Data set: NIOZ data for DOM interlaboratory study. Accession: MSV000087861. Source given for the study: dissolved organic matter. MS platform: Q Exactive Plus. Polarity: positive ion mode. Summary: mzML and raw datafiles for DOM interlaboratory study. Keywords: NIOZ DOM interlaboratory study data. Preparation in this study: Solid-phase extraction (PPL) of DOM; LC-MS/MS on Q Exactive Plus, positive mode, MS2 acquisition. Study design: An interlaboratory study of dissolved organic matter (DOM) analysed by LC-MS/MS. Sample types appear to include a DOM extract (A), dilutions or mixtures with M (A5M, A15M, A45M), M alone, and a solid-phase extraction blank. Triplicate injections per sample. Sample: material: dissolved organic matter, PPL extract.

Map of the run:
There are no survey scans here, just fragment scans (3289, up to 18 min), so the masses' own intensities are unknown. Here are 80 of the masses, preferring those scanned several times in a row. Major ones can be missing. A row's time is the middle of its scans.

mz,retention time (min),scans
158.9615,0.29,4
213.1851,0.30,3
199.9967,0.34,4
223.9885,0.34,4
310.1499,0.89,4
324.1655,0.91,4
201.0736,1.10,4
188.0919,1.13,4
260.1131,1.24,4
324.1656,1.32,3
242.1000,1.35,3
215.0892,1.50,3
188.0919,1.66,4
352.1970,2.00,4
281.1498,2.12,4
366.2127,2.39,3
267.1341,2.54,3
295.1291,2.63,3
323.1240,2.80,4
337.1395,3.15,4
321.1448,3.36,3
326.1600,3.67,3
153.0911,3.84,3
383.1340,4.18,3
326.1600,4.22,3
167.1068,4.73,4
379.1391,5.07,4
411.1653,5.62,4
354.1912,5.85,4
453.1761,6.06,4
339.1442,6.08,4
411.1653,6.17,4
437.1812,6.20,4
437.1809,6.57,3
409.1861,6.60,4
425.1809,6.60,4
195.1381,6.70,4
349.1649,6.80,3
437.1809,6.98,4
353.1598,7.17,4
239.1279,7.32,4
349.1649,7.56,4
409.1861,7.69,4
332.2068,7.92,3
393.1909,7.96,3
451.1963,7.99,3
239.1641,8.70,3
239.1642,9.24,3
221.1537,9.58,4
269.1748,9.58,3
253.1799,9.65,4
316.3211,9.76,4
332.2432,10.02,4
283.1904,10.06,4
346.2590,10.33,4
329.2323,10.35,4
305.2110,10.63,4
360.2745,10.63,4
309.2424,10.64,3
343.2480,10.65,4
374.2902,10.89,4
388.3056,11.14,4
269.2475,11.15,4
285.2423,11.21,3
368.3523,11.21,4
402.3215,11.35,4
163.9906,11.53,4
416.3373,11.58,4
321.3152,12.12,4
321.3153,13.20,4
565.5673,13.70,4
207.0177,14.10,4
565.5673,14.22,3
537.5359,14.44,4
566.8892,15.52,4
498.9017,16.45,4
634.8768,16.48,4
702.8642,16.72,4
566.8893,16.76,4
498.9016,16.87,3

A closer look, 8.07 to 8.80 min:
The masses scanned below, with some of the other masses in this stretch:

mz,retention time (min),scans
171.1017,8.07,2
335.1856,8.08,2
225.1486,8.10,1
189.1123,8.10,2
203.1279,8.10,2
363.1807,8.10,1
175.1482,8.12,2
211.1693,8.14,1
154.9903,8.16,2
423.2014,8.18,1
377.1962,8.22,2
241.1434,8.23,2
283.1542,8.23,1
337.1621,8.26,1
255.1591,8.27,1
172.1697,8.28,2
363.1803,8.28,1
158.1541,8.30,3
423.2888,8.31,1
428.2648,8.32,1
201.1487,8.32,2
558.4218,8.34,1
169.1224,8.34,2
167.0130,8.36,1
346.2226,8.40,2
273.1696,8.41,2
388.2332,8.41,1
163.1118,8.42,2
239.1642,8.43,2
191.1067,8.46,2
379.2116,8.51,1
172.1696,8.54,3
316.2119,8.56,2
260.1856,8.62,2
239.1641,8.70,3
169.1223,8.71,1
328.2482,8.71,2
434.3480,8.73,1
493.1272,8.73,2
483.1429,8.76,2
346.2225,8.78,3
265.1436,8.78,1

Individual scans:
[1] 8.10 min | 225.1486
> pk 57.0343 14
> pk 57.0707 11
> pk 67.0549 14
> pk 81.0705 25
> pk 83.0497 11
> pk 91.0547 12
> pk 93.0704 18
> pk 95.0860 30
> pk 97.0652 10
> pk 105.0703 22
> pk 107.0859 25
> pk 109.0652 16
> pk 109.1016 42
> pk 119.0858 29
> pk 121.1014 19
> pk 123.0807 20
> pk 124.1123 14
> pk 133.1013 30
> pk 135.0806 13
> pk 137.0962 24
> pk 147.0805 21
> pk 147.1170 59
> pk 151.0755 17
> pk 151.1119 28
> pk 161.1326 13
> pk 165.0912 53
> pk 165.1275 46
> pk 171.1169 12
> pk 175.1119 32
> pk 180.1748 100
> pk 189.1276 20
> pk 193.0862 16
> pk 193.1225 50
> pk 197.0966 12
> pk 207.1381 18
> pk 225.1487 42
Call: Mass differences fit H2O to 207.1381, CH4O to 193.1225, 2 H2O to 189.1276, C2H4O2 to 165.1275. Likely formula C13H20O3 ([M+H]+, ion C13H21O3+). (p = 0.76)

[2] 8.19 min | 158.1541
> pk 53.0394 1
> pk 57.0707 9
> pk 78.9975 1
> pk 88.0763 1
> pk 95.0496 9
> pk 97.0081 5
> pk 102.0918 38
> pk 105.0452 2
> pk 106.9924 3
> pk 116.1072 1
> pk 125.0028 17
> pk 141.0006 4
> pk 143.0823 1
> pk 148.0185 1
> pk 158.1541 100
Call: Mass differences fit C4H8 to 102.0918. Likely formula C9H19NO ([M+H]+, ion C9H20NO+). (p = 0.81)

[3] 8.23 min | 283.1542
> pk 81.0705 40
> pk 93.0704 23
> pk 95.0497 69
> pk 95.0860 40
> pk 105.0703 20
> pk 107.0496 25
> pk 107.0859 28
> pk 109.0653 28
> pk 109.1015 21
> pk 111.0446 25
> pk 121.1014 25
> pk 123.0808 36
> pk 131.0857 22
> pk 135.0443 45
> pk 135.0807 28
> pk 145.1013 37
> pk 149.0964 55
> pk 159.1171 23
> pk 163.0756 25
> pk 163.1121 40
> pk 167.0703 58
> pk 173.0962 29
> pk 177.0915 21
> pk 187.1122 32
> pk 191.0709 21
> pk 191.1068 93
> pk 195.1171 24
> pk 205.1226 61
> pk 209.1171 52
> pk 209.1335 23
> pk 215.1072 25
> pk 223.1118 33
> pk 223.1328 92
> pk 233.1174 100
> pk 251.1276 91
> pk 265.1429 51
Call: Mass differences fit CH4O to 251.1276, C2H4O2 to 223.1328, C6H10O5 to 121.1014. Likely formula C15H22O5 ([M+H]+, ion C15H23O5+). (p = 0.76)

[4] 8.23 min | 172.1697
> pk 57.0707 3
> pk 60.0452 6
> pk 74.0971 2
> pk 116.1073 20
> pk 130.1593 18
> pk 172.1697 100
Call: Mass differences fit C2H2O to 130.1593, C4H8 to 116.1073. Likely N,N-Dibutylacetamide, CCCCN(CCCC)C(C)=O (C10H21NO, [M+H]+). (p = 0.71).
Ranked candidates for C10H21NO [M+H]+:
N,N-Dibutylacetamide, CCCCN(CCCC)C(C)=O 0.71
other 0.29

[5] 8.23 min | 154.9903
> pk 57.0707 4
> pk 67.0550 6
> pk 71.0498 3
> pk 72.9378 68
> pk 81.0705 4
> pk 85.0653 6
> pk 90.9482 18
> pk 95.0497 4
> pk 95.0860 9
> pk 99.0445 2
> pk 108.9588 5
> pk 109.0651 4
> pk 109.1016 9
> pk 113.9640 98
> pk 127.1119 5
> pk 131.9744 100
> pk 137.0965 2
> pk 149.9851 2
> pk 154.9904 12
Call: Likely inorganic or metal-containing ion. (p = 0.80)

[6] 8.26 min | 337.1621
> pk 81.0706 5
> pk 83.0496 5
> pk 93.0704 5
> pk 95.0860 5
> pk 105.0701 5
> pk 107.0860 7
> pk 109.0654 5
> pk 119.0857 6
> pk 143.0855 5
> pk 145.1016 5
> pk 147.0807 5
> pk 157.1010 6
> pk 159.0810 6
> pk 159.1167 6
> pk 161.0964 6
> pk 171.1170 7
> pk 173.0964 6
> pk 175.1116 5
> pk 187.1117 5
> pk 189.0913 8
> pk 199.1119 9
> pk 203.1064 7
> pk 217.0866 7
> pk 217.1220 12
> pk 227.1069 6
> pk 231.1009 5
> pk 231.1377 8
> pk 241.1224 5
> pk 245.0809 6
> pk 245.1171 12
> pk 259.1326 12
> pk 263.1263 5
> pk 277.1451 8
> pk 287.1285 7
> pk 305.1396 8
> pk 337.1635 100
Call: Likely formula C16H26O6 ([M+Na]+, ion C16H26NaO6+). This ion alone may not settle the call. (p = 0.88)

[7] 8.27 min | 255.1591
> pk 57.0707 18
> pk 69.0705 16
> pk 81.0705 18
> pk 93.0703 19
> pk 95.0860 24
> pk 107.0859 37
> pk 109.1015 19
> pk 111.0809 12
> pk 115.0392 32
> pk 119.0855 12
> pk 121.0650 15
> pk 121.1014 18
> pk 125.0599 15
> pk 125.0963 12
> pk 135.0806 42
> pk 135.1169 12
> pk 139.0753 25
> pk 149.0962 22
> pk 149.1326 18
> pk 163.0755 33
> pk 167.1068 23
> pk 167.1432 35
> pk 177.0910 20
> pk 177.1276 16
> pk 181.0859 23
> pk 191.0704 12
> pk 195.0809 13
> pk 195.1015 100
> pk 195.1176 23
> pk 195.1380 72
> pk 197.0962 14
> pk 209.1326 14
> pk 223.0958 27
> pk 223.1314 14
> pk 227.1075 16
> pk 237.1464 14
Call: Mass differences fit C2H4O2 to 195.1380, C6H10O4 to 109.1015. Ion formula probably C14H23O4+. (p = 0.85)

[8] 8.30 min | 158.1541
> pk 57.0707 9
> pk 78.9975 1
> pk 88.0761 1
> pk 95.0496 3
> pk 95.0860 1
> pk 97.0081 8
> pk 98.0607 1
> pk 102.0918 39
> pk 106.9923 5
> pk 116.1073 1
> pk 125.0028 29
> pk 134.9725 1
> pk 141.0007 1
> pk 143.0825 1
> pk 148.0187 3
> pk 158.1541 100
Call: Mass differences fit C4H8 to 102.0918. Likely formula C9H19NO ([M+H]+, ion C9H20NO+). (p = 0.83)

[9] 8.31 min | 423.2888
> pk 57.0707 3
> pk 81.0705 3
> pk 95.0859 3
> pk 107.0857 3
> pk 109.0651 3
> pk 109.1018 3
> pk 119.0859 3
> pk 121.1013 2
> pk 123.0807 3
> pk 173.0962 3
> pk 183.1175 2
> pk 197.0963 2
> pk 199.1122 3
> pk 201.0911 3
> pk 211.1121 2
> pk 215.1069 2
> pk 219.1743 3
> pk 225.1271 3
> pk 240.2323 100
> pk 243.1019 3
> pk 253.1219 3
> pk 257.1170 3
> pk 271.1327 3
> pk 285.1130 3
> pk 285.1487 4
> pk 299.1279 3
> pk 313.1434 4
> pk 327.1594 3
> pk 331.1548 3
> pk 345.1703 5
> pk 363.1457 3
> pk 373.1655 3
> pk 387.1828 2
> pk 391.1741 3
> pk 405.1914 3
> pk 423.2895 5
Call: [M+H]+ of C20H42N2O5S; a weak lead is CCCCCCCCCCCC(=O)NCCC[N+](C)(C)CC(O)CS(=O)(=O)[O-] or something close to it. (p = 0.57)

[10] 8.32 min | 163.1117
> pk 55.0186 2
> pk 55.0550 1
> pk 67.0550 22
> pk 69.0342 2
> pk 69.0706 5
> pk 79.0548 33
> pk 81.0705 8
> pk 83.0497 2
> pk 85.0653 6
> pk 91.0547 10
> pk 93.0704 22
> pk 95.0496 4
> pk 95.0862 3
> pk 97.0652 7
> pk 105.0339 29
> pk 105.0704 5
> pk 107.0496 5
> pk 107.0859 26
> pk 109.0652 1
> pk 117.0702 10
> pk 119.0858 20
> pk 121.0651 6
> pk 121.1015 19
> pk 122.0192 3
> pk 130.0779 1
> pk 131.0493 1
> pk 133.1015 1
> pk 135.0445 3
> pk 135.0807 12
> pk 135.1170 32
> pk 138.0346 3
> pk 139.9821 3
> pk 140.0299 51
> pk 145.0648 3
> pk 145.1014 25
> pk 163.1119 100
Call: Mass differences fit H2O to 145.1014, CO to 135.1170, C2H4 to 135.0807, C2H2O to 121.1015. Composition C11H15O+; not identified further. (p = 1.00)

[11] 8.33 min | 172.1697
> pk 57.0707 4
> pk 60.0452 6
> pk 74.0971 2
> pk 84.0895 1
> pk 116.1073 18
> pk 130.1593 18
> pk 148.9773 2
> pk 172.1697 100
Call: Mass differences fit C2H2O to 130.1593, C4H8 to 116.1073. Likely N,N-Dibutylacetamide, CCCCN(CCCC)C(C)=O (C10H21NO, [M+H]+). (p = 0.71).
Ranked candidates for C10H21NO [M+H]+:
N,N-Dibutylacetamide, CCCCN(CCCC)C(C)=O 0.71
other 0.29

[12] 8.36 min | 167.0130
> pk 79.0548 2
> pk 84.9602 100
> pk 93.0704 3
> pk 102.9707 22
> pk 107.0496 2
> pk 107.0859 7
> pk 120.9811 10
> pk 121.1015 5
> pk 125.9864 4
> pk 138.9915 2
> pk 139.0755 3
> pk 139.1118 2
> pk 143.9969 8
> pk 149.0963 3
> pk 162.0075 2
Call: Likely inorganic or metal-containing ion. (p = 0.80)

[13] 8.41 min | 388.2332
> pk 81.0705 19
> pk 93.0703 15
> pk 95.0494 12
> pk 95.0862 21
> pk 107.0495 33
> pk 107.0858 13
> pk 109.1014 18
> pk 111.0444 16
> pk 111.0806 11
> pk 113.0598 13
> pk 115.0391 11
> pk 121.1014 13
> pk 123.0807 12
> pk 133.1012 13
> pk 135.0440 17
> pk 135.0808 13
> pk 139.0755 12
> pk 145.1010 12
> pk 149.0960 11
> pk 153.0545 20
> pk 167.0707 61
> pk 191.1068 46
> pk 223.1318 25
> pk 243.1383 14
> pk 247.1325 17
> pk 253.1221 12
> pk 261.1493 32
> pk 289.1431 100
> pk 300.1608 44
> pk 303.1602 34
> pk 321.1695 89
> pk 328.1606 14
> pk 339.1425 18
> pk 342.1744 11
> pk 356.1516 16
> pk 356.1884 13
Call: Composition C19H34NO7+; not identified further. (p = 1.00)

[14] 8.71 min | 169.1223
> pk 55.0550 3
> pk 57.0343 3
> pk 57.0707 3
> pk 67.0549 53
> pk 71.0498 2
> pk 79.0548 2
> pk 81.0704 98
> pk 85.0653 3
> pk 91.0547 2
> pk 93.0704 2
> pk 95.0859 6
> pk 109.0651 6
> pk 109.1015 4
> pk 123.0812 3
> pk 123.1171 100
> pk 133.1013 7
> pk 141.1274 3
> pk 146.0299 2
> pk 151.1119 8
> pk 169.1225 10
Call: Composition C10H17O2+; not identified further. (p = 1.00)

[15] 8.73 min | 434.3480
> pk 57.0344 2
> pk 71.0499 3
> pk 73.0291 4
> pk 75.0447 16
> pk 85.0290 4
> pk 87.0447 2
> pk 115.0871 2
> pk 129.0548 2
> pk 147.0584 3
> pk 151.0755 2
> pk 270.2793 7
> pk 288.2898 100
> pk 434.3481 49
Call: Composition C23H48NO6+; not identified further. (p = 0.96)

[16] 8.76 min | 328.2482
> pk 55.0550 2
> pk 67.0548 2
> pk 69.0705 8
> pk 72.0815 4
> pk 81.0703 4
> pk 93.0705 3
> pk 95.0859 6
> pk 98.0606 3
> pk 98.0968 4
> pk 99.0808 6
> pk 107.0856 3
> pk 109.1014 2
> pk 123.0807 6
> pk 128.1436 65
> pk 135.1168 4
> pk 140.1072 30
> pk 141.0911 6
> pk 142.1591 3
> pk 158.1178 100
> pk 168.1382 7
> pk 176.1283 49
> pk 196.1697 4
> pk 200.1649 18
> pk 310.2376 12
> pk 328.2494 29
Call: Mass differences fit H2O to 310.2376. [M+H]+ of C18H33NO4; a weak lead is CC(C)CC1NC(=O)CCCCCCCC(C)OC(=O)CC1O or something close to it. (p = 0.58)

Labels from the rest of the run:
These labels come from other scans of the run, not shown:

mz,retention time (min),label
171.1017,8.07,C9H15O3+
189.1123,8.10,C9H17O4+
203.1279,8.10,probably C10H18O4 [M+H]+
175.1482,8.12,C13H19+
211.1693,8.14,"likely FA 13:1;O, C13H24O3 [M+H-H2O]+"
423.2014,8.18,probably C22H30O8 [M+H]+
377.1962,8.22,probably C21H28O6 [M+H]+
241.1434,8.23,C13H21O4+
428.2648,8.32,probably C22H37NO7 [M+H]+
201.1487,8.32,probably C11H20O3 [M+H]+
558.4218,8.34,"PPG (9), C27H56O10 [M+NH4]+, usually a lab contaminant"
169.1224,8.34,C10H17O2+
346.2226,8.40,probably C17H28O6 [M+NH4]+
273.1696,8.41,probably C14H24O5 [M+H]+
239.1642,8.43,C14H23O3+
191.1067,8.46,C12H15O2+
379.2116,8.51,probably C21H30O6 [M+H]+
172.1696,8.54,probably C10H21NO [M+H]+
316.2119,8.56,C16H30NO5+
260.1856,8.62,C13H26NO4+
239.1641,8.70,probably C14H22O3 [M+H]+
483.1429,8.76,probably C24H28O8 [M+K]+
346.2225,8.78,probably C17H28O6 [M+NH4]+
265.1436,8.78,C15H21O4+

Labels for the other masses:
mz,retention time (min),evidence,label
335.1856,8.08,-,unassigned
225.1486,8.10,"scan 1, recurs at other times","probably C13H20O3 [M+H]+ (perhaps background, or a peak's tail)"
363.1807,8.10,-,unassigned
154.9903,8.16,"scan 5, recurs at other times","probably an inorganic or metal-containing ion (perhaps background, or a peak's tail)"
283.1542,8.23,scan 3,probably C15H22O5 [M+H]+
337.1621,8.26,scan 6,probably C16H26O6 [M+Na]+
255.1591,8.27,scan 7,tentatively C14H23O4+
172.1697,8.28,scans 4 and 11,"likely N,N-Dibutylacetamide, C10H21NO [M+H]+, usually a lab contaminant"
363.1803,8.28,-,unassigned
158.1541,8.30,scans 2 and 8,probably C9H19NO [M+H]+
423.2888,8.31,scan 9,"tentatively CCCCCCCCCCCC(=O)NCCC[N+](C)(C)CC(O)CS(=O)(=O)[O-] or an isomer, C20H42N2O5S [M+H]+, usually a lab contaminant"
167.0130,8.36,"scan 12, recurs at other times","probably an inorganic or metal-containing ion (perhaps background, or a peak's tail)"
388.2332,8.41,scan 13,C19H34NO7+
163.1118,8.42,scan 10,C11H15O+
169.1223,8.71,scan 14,C10H17O2+
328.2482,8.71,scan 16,"tentatively CC(C)CC1NC(=O)CCCCCCCC(C)OC(=O)CC1O or an isomer, C18H33NO4 [M+H]+"
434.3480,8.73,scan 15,C23H48NO6+
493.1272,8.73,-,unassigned